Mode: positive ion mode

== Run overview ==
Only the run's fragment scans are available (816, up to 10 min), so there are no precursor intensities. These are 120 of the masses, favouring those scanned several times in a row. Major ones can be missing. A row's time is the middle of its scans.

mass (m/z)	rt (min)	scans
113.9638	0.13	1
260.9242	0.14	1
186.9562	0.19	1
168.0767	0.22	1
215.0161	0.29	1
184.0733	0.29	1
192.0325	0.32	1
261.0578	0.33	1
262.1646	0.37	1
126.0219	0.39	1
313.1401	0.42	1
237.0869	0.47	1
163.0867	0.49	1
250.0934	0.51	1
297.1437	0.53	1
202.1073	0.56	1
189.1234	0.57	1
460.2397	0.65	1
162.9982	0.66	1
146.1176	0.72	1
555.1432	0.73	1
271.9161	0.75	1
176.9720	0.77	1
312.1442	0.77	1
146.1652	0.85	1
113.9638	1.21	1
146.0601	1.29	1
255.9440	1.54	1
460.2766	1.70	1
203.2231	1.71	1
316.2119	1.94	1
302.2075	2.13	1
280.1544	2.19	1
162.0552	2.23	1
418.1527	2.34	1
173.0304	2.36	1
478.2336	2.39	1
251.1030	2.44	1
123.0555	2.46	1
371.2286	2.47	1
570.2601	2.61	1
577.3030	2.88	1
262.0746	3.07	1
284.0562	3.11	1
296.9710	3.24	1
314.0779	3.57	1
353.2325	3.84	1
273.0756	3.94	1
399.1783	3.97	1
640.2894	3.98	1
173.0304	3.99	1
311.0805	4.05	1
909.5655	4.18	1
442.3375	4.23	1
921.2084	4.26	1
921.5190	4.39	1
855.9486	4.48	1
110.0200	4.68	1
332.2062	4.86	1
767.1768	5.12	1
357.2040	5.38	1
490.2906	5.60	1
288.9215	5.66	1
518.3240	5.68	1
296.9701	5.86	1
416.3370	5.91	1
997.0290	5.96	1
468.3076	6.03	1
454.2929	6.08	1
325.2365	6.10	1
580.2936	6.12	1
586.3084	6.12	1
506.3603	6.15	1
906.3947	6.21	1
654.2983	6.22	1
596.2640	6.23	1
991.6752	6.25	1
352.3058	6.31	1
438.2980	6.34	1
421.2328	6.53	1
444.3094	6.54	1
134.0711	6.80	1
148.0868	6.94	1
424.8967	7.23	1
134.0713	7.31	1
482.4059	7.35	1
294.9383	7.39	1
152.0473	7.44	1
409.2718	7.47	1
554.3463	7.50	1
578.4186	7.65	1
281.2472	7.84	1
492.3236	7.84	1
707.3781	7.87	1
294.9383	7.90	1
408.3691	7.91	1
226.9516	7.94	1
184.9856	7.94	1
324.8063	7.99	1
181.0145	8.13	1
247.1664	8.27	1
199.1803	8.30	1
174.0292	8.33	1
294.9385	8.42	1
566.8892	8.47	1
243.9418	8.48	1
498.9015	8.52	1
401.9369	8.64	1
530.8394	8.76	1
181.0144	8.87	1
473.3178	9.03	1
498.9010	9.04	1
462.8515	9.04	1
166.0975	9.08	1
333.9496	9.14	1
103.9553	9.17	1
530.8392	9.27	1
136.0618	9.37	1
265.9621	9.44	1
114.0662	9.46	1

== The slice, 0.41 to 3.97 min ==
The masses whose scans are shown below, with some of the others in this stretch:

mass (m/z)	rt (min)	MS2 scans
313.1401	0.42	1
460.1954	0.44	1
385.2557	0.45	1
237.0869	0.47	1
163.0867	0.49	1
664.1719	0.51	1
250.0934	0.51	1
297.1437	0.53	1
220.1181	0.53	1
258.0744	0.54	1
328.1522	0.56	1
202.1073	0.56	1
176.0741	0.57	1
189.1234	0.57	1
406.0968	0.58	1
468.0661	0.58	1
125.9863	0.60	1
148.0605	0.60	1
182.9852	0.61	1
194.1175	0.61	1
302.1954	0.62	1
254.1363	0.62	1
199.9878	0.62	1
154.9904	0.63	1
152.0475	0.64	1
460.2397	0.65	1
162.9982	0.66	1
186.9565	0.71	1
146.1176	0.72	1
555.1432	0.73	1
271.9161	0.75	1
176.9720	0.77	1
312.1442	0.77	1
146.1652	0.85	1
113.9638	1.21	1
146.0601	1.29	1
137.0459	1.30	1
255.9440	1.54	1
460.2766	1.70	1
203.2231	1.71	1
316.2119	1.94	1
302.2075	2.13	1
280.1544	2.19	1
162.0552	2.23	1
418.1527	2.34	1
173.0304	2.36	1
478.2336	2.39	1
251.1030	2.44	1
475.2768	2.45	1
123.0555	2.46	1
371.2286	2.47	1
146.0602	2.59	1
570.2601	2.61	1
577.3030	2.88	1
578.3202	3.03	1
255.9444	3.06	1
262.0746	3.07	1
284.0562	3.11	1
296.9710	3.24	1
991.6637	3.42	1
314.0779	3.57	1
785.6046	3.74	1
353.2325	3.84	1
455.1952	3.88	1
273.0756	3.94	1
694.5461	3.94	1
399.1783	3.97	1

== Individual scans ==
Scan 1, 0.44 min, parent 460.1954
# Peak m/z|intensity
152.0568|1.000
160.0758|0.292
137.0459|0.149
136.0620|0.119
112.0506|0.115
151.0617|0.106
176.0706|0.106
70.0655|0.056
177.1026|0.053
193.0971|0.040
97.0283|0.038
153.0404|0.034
Small ions: 151.0617 C6H7N4O+, 137.0459 C5H5N4O+, 136.0620 C5H6N5+, 112.0506 C4H6N3O+, 70.0655 C4H8N+. No formula scored well. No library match.

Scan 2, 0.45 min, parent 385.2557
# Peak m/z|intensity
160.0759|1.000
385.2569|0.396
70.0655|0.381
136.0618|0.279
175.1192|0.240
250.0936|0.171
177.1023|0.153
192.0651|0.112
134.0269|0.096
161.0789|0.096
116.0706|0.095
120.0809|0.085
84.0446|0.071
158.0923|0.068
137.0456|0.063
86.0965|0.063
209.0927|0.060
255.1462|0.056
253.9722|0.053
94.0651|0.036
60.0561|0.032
Tentatively Ile-Pro-Arg, CCC(C)C(N)C(=O)N1CCCC1C(=O)NC(CCCN=C(N)N)C(=O)O or a related isomer (C17H32N6O4, [M+H]+).
Peaks:
- m/z 70.0655 C4H8N+
- m/z 84.0446 C4H6NO+
- m/z 86.0965 C5H12N+
- m/z 116.0706 C5H10NO2+
- m/z 120.0809 C8H10N+
- m/z 136.0618 C5H6N5+
- m/z 137.0456 C5H5N4O+
- m/z 158.0923 C6H12N3O2+
- m/z 160.0759 C10H10NO+
- m/z 175.1192 C6H15N4O2+
- m/z 177.1023 C10H13N2O+
- m/z 192.0651 C10H10NO3+
- m/z 209.0927 C10H13N2O3+ loss of C7H20N4O
- m/z 255.1462 C11H19N4O3+ loss of C6H14N2O
- m/z 385.2569 C17H33N6O4+ (precursor)

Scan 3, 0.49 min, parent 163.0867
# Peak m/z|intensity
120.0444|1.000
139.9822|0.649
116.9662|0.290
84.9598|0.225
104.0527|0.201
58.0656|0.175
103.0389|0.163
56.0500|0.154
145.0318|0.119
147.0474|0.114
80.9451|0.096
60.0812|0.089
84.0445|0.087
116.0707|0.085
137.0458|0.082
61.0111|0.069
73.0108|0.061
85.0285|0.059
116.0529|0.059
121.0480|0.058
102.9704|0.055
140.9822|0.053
Best ion formula, uncertain: C9H11N2O+.

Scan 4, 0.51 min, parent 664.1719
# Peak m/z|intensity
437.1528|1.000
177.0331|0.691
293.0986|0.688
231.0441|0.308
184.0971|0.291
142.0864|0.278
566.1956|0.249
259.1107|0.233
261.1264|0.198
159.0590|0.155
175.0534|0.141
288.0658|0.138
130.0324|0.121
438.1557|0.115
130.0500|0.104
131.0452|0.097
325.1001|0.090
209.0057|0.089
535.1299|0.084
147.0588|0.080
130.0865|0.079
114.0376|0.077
Mass differences fit H3PO4 to 566.1956. Small ions: 142.0864 C7H12NO2+, 130.0865 C6H12NO2+, 130.0500 C5H8NO3+. No formula scored well. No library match.

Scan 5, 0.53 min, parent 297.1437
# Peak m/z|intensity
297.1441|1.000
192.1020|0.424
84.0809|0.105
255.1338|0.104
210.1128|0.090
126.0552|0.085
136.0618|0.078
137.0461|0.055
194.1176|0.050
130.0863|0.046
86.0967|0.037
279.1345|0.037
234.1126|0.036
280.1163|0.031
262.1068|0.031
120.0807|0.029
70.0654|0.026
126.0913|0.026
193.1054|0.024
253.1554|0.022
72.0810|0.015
Likely formula C14H20N2O5 ([M+H]+, ion C14H21N2O5+). Class: Carboxylic acids and derivatives.
Peaks:
- m/z 70.0654 C4H8N+
- m/z 84.0809 C5H10N+
- m/z 86.0967 C5H12N+
- m/z 120.0807 C8H10N+ loss of C6H11NO5
- m/z 126.0552 C6H8NO2+ loss of C8H13NO3
- m/z 126.0913 C7H12NO+ loss of C7H9NO4
- m/z 130.0863 C6H12NO2+ loss of C8H9NO3
- m/z 192.1020 C11H14NO2+ loss of C3H7NO3
- m/z 194.1176 C11H16NO2+ loss of C3H5NO3
- m/z 210.1128 C11H16NO3+ loss of C3H5NO2
- m/z 234.1126 C13H16NO3+ loss of CH5NO2
- m/z 253.1554 C13H21N2O3+ loss of CO2
- m/z 255.1338 C12H19N2O4+ loss of C2H2O
- m/z 262.1068 C14H16NO4+ loss of H2O + NH3
- m/z 279.1345 C14H19N2O4+ loss of H2O
- m/z 297.1441 C14H21N2O5+ (precursor)
Possible structures for C14H20N2O5 [M+H]+ (probability):
- CC(=O)NC(CCCCn1cc(O)c(=O)cc1C)C(=O)O (in silico) (0.10)
- CC(=O)NC(CCCCn1ccc(=O)c(O)c1C)C(=O)O (in silico) (0.05)
- CC(=O)NC(CCCCNCC(=O)c1ccco1)C(=O)O (in silico) (0.03)
- something else (0.82)

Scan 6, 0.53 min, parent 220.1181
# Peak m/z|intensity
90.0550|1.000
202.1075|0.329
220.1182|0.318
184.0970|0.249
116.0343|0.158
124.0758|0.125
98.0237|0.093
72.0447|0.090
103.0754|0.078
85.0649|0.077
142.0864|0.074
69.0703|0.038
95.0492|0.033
C9H17NO5, seen as [M+H]+. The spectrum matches pantothenic acid, CC(C)(CO)C(O)C(=O)NCCC(=O)O (MSI level 2). Belongs to Organooxygen compounds.
Peaks:
- m/z 69.0703 C5H9+ loss of C4H9NO5
- m/z 72.0447 C3H6NO+ loss of C6H12O4
- m/z 85.0649 C5H9O+ loss of C4H9NO4
- m/z 90.0550 C3H8NO2+ loss of C6H10O3
- m/z 95.0492 C6H7O+
- m/z 98.0237 C4H4NO2+
- m/z 103.0754 C5H11O2+ (piece *C(O)C(C)(C)CO)
- m/z 116.0343 C4H6NO3+ (piece *C(=O)NCCC(=O)O)
- m/z 124.0758 C7H10NO+
- m/z 142.0864 C7H12NO2+ loss of C2H6O3
- m/z 184.0970 C9H14NO3+ loss of 2 H2O
- m/z 202.1075 C9H16NO4+ loss of H2O
- m/z 220.1182 C9H18NO5+ (precursor)

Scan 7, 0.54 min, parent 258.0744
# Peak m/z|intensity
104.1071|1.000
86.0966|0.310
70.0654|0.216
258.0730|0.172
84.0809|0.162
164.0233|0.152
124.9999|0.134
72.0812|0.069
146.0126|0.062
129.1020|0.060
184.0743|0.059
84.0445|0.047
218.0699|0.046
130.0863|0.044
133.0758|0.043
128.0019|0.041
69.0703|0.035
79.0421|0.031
Comes out with scan 6, and together they fit one molecule, C9H17NO5, as [M+H]+ there and [M+K]+ here. So this ion is probably C9H17KNO5+.
Peaks:
- m/z 70.0654 C4H8N+ loss of C5H9KO5
- m/z 72.0812 C4H10N+ loss of C5H7KO5
- m/z 84.0445 C4H6NO+ loss of C5H11KO4
- m/z 84.0809 C5H10N+ loss of C4H7KO5
- m/z 86.0966 C5H12N+ loss of C4H5KO5
- m/z 104.1071 C5H14NO+ loss of C4H3KO4
- m/z 124.9999 C4H6KO2+ loss of C5H11NO3
- m/z 130.0863 C6H12NO2+ loss of C3H5KO3
- m/z 258.0730 C9H17KNO5+ (precursor)

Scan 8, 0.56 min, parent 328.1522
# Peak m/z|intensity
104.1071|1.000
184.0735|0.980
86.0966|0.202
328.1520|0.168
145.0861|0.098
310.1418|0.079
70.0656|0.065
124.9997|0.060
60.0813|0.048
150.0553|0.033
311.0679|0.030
Tentatively the lipid LPC 4:0 (C12H26NO7P, [M+H]+).
Peaks:
- m/z 60.0813 C3H10N+
- m/z 70.0656 C4H8N+
- m/z 86.0966 C5H12N+
- m/z 104.1071 C5H14NO+
- m/z 124.9997 C2H6O4P+
- m/z 145.0861 C7H13O3+ loss of C5H14NO4P
- m/z 184.0735 C5H15NO4P+ loss of C7H12O3
- m/z 310.1418 C12H25NO6P+ loss of H2O
- m/z 328.1520 C12H27NO7P+ (precursor)

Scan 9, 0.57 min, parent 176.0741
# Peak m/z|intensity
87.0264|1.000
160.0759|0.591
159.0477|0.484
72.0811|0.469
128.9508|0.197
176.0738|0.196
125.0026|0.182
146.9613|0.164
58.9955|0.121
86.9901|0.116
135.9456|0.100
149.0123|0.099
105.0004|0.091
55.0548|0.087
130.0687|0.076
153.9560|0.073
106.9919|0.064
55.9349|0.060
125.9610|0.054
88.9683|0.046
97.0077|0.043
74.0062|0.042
Likely formula C7H13NO2S ([M+H]+, ion C7H14NO2S+). Class: Carboxylic acids and derivatives.
Peaks:
- m/z 55.0548 C4H7+ loss of C3H7NO2S
- m/z 58.9955 C2H3S+ loss of C5H11NO2
- m/z 72.0811 C4H10N+ loss of C3H4O2S
- m/z 74.0062 C2H4NS+ loss of C5H10O2
- m/z 86.9901 C3H3OS+ loss of C4H11NO
- m/z 87.0264 C4H7S+ loss of C3H7NO2
- m/z 88.9683 C2HO2S+ loss of C5H13N
- m/z 105.0004 C3H5O2S+ loss of C4H9N
- m/z 130.0687 C6H12NS+ loss of CH2O2
- m/z 159.0477 C7H11O2S+ loss of NH3
- m/z 176.0738 C7H14NO2S+ (precursor)
Possible structures for C7H13NO2S [M+H]+ (probability):
- 5,6-dimethylthiomorpholine-3-carboxylic acid, CC1NC(C(=O)O)CSC1C (0.30)
- 2-propan-2-yl-1,3-thiazolidine-4-carboxylic acid, CC(C)C1NC(C(=O)O)CS1 (0.11)
- 2-propyl-1,3-thiazolidine-4-carboxylic acid, CCCC1NC(C(=O)O)CS1 (0.09)
- something else (0.50)

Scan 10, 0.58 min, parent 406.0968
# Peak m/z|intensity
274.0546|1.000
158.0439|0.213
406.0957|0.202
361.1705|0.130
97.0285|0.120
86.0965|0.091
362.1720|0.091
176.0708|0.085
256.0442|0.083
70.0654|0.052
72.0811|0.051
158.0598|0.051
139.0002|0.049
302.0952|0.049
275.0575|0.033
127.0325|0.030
[M+Na]+ of C14H17N5O8, probably S-N6-succinyladenosine, O=C(O)CC(Nc1ncnc2c1ncn2C1OC(CO)C(O)C1O)C(=O)O. Class: Purine nucleosides. A better scan would help confirm this.
Peaks:
- m/z 70.0654 C4H8N+
- m/z 72.0811 C4H10N+
- m/z 86.0965 C5H12N+
- m/z 97.0285 C5H5O2+
- m/z 139.0002 C4H4NaO4+
- m/z 158.0439 C5H5N5Na+
- m/z 158.0598 C10H8NO+
- m/z 176.0708 C10H10NO2+
- m/z 256.0442 C9H7N5NaO3+ loss of C5H10O5
- m/z 274.0546 C9H9N5NaO4+ loss of C5H8O4
- m/z 406.0957 C14H17N5NaO8+ (precursor)
Possible structures for C14H17N5O8 [M+Na]+ (probability):
- S-N6-succinyladenosine, O=C(O)CC(Nc1ncnc2c1ncn2C1OC(CO)C(O)C1O)C(=O)O (0.81)
- something else (0.19)

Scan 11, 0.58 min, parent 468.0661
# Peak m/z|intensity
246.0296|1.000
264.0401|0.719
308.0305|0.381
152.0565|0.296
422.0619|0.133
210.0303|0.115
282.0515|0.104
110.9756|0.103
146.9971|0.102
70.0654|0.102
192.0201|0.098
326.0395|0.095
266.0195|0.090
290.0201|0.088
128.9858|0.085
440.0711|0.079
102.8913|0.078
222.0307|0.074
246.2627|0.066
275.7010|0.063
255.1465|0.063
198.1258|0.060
Mass differences fit CH2O2 to 422.0619. Small ions: 70.0654 C4H8N+. No formula scored well. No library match.

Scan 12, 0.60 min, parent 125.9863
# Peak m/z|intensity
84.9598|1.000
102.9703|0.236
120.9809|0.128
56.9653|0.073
Reads as calcium adduct ion (CaC3H4NO2+).

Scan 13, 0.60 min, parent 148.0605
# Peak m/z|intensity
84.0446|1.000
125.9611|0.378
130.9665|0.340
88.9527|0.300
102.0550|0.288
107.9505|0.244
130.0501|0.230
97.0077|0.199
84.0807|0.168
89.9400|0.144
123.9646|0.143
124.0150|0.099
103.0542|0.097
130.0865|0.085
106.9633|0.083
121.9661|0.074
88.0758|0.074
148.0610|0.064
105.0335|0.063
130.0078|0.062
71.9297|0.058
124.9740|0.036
[M+H]+ of C5H9NO4, probably glutamic acid, NC(CCC(=O)O)C(=O)O.

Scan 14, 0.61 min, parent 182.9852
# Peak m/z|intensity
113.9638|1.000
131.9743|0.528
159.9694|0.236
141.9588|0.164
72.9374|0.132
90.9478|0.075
Reads as inorganic or metal-containing ion.

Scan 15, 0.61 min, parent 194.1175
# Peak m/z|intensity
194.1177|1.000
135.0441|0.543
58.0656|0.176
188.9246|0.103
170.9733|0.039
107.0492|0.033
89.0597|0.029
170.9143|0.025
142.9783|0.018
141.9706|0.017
Tentatively (4-carboxyphenyl)methyl-trimethylazanium, C[N+](C)(C)Cc1ccc(C(=O)O)cc1 (C11H16NO2, [M]+).
Peaks:
- m/z 58.0656 C3H8N+ loss of C8H8O2
- m/z 107.0492 C7H7O+ loss of C4H9NO
- m/z 135.0441 C8H7O2+ loss of C3H9N
- m/z 194.1177 C11H16NO2+ (precursor)
Possible structures for C11H16NO2 [M]+ (probability):
- (4-carboxyphenyl)methyl-trimethylazanium, C[N+](C)(C)Cc1ccc(C(=O)O)cc1 (0.55)
- (3-carboxyphenyl)methyl-trimethylazanium, C[N+](C)(C)Cc1cccc(C(=O)O)c1 (0.06)
- something else (0.39)

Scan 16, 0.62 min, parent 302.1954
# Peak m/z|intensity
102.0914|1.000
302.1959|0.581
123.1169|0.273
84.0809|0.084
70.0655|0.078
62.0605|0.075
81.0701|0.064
Tentatively CC1(C)CC(OC(=O)CCC(=O)O)CC(C)(C)N1CCO (C15H27NO5, [M+H]+).
Peaks:
- m/z 62.0605 C2H8NO+
- m/z 70.0655 C4H8N+
- m/z 81.0701 C6H9+
- m/z 84.0809 C5H10N+
- m/z 102.0914 C5H12NO+
- m/z 123.1169 C9H15+ loss of C6H13NO5
- m/z 302.1959 C15H28NO5+ (precursor)
Possible structures for C15H27NO5 [M+H]+ (probability):
- CC1(C)CC(OC(=O)CCC(=O)O)CC(C)(C)N1CCO (0.63)
- CC1(C)CC(O)CC(C)(C)N1CCOC(=O)CCC(=O)O (0.05)
- CCON1C(C)(C)CC(OC(=O)CCC(=O)O)CC1(C)C (0.04)
- CC(O)N1C(C)(C)CC(OC(=O)CCC(=O)O)CC1(C)C (0.03)
- something else (0.25)

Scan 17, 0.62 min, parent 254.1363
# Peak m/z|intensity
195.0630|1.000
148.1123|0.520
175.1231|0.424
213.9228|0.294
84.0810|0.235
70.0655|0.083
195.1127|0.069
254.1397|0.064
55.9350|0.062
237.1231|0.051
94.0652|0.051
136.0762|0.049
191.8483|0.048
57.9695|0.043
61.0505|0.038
Best ion formula, uncertain: C11H21NNaO4+.
Peaks:
- m/z 70.0655 C4H8N+ loss of C7H13NaO4
- m/z 84.0810 C5H10N+ loss of C6H11NaO4
- m/z 94.0652 C6H8N+
- m/z 136.0762 C8H10NO+
- m/z 148.1123 C10H14N+
- m/z 195.0630 C8H12NaO4+ loss of C3H9N

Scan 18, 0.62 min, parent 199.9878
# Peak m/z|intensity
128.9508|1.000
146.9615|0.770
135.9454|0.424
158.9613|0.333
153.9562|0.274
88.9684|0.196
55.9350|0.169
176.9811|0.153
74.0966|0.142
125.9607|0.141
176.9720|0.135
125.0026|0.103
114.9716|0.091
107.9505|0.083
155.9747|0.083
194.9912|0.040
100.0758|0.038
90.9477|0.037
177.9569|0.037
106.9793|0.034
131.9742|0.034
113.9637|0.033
Reads as inorganic or metal-containing ion.

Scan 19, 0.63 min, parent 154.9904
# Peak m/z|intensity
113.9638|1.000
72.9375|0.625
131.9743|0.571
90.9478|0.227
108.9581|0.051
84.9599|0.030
Reads as inorganic or metal-containing ion.

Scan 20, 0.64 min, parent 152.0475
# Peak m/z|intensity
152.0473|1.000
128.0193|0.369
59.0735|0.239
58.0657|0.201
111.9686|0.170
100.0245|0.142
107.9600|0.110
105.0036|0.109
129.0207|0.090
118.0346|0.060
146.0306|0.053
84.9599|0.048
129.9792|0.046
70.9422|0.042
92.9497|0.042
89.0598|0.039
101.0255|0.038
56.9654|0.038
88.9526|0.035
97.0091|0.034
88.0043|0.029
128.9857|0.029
Small ions: 89.0598 C4H9O2+, 58.0657 C3H8N+. No formula scored well. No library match.

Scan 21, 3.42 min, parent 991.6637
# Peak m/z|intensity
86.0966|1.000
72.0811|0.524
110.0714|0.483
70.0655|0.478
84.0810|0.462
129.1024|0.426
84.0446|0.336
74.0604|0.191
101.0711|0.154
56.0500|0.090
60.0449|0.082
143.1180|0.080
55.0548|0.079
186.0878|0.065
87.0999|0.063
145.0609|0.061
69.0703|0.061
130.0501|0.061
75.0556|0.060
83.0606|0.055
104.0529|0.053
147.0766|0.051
Small ions: 147.0766 C5H11N2O3+, 145.0609 C5H9N2O3+, 143.1180 C7H15N2O+, 130.0501 C5H8NO3+, 129.1024 C6H13N2O+, 110.0714 C5H8N3+, 101.0711 C4H9N2O+, 86.0966 C5H12N+, 84.0810 C5H10N+, 84.0446 C4H6NO+, 83.0606 C4H7N2+, 75.0556 C2H7N2O+, 74.0604 C3H8NO+, 72.0811 C4H10N+, 70.0655 C4H8N+, 69.0703 C5H9+, 60.0449 C2H6NO+, 56.0500 C3H6N+, 55.0548 C4H7+. Commonly read as 110.0714 (histidine immonium), 86.0966 (leucine or isoleucine immonium), 84.0810 (lysine or pipecolate immonium), though other structures fit. No formula scored well. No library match.

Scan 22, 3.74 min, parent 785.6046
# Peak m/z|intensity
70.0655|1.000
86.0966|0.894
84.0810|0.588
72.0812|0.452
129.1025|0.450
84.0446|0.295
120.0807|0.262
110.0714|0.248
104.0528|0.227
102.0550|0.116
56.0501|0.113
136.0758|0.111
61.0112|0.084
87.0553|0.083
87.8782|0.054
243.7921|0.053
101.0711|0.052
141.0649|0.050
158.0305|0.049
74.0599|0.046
Small ions: 136.0758 C8H10NO+, 129.1025 C6H13N2O+, 120.0807 C8H10N+, 110.0714 C5H8N3+, 102.0550 C4H8NO2+, 101.0711 C4H9N2O+, 87.0553 C3H7N2O+, 86.0966 C5H12N+, 84.0810 C5H10N+, 84.0446 C4H6NO+, 72.0812 C4H10N+, 70.0655 C4H8N+, 56.0501 C3H6N+. Commonly read as 120.0807 (phenylalanine immonium), 110.0714 (histidine immonium), 86.0966 (leucine or isoleucine immonium), though other structures fit. No formula scored well. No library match.

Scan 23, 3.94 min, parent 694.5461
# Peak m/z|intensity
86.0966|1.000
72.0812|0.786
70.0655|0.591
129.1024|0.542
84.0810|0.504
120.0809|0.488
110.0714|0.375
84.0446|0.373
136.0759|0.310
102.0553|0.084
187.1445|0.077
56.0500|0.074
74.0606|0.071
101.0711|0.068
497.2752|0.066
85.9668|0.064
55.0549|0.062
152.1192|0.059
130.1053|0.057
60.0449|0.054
Small ions: 136.0759 C8H10NO+, 129.1024 C6H13N2O+, 120.0809 C8H10N+, 110.0714 C5H8N3+, 102.0553 C4H8NO2+, 101.0711 C4H9N2O+, 86.0966 C5H12N+, 84.0810 C5H10N+, 84.0446 C4H6NO+, 74.0606 C3H8NO+, 72.0812 C4H10N+, 70.0655 C4H8N+, 60.0449 C2H6NO+, 56.0500 C3H6N+, 55.0549 C4H7+. Commonly read as 136.0759 (tyrosine immonium), 120.0809 (phenylalanine immonium), 110.0714 (histidine immonium), though other structures fit. No formula scored well. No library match.

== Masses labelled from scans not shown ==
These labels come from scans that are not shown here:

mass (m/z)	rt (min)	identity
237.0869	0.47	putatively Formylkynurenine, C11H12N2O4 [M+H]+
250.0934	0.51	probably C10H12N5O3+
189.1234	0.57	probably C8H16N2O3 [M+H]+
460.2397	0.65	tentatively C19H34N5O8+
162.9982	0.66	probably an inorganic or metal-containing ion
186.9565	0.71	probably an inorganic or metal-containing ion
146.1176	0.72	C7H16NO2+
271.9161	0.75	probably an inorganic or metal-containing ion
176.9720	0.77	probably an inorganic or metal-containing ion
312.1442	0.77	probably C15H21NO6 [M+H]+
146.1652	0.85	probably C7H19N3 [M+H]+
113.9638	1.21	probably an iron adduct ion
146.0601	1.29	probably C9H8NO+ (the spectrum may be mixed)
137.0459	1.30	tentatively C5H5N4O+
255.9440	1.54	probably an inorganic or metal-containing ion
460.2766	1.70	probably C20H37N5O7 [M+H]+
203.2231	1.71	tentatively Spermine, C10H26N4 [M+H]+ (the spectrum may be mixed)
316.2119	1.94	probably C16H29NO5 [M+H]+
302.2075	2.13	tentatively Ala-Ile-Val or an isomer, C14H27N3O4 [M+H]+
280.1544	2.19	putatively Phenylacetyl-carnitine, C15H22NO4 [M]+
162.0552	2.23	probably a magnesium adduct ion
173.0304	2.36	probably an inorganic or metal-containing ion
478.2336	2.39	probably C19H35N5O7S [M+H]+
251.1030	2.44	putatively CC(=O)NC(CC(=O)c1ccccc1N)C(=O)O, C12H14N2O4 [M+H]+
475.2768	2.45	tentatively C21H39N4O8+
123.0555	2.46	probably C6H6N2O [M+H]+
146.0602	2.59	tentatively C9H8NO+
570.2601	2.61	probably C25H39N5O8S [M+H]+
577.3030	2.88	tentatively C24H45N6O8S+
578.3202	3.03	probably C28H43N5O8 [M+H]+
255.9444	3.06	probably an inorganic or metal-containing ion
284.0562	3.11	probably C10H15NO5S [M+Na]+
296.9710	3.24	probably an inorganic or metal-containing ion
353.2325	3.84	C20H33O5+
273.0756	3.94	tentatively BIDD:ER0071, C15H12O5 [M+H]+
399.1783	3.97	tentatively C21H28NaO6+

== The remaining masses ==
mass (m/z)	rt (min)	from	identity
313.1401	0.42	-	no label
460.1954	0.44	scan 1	no label
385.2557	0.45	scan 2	tentatively Ile-Pro-Arg or an isomer, C17H32N6O4 [M+H]+
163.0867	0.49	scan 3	tentatively C9H11N2O+
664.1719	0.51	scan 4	no label
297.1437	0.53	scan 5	probably C14H20N2O5 [M+H]+
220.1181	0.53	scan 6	putatively pantothenic acid, C9H17NO5 [M+H]+
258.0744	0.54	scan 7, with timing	probably [M+K]+ of the molecule that gives 220.1181 (putatively pantothenic acid)
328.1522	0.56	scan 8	tentatively LPC 4:0, C12H26NO7P [M+H]+
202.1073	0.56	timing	probably [M+H-H2O]+ of the molecule that gives 220.1181 (putatively pantothenic acid)
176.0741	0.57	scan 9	probably C7H13NO2S [M+H]+
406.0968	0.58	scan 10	likely S-N6-succinyladenosine, C14H17N5O8 [M+Na]+
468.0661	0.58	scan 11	no label
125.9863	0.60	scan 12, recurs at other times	probably a calcium adduct ion (perhaps background, or a peak's tail)
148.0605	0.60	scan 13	likely glutamic acid, C5H9NO4 [M+H]+
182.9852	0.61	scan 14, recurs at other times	probably an inorganic or metal-containing ion (perhaps background, or a peak's tail)
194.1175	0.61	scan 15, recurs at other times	tentatively (4-carboxyphenyl)methyl-trimethylazanium, C11H16NO2 [M]+, usually a lab contaminant (perhaps background, or a peak's tail)
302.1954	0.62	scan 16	tentatively CC1(C)CC(OC(=O)CCC(=O)O)CC(C)(C)N1CCO, C15H27NO5 [M+H]+, usually a lab contaminant
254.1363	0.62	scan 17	tentatively C11H21NNaO4+
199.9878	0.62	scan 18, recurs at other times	probably an inorganic or metal-containing ion (perhaps background, or a peak's tail)
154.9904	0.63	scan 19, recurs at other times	probably an inorganic or metal-containing ion (perhaps background, or a peak's tail)
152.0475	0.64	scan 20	no label
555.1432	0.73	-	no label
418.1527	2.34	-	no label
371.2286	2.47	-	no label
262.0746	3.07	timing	probably [M+H]+ of the molecule that gives 284.0562 (C10H15NO5S)
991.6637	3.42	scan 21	no label
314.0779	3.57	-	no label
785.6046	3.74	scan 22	no label
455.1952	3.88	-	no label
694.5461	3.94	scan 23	no label

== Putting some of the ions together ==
- At 0.53 min, 3 masses probably come from one molecule, putatively pantothenic acid (C9H17NO5): 220.1181 [M+H]+, 258.0744 [M+K]+ and 202.1073 [M+H-H2O]+.
- At 3.11 min, 2 masses probably come from one molecule, C10H15NO5S: 284.0562 [M+Na]+ and 262.0746 [M+H]+.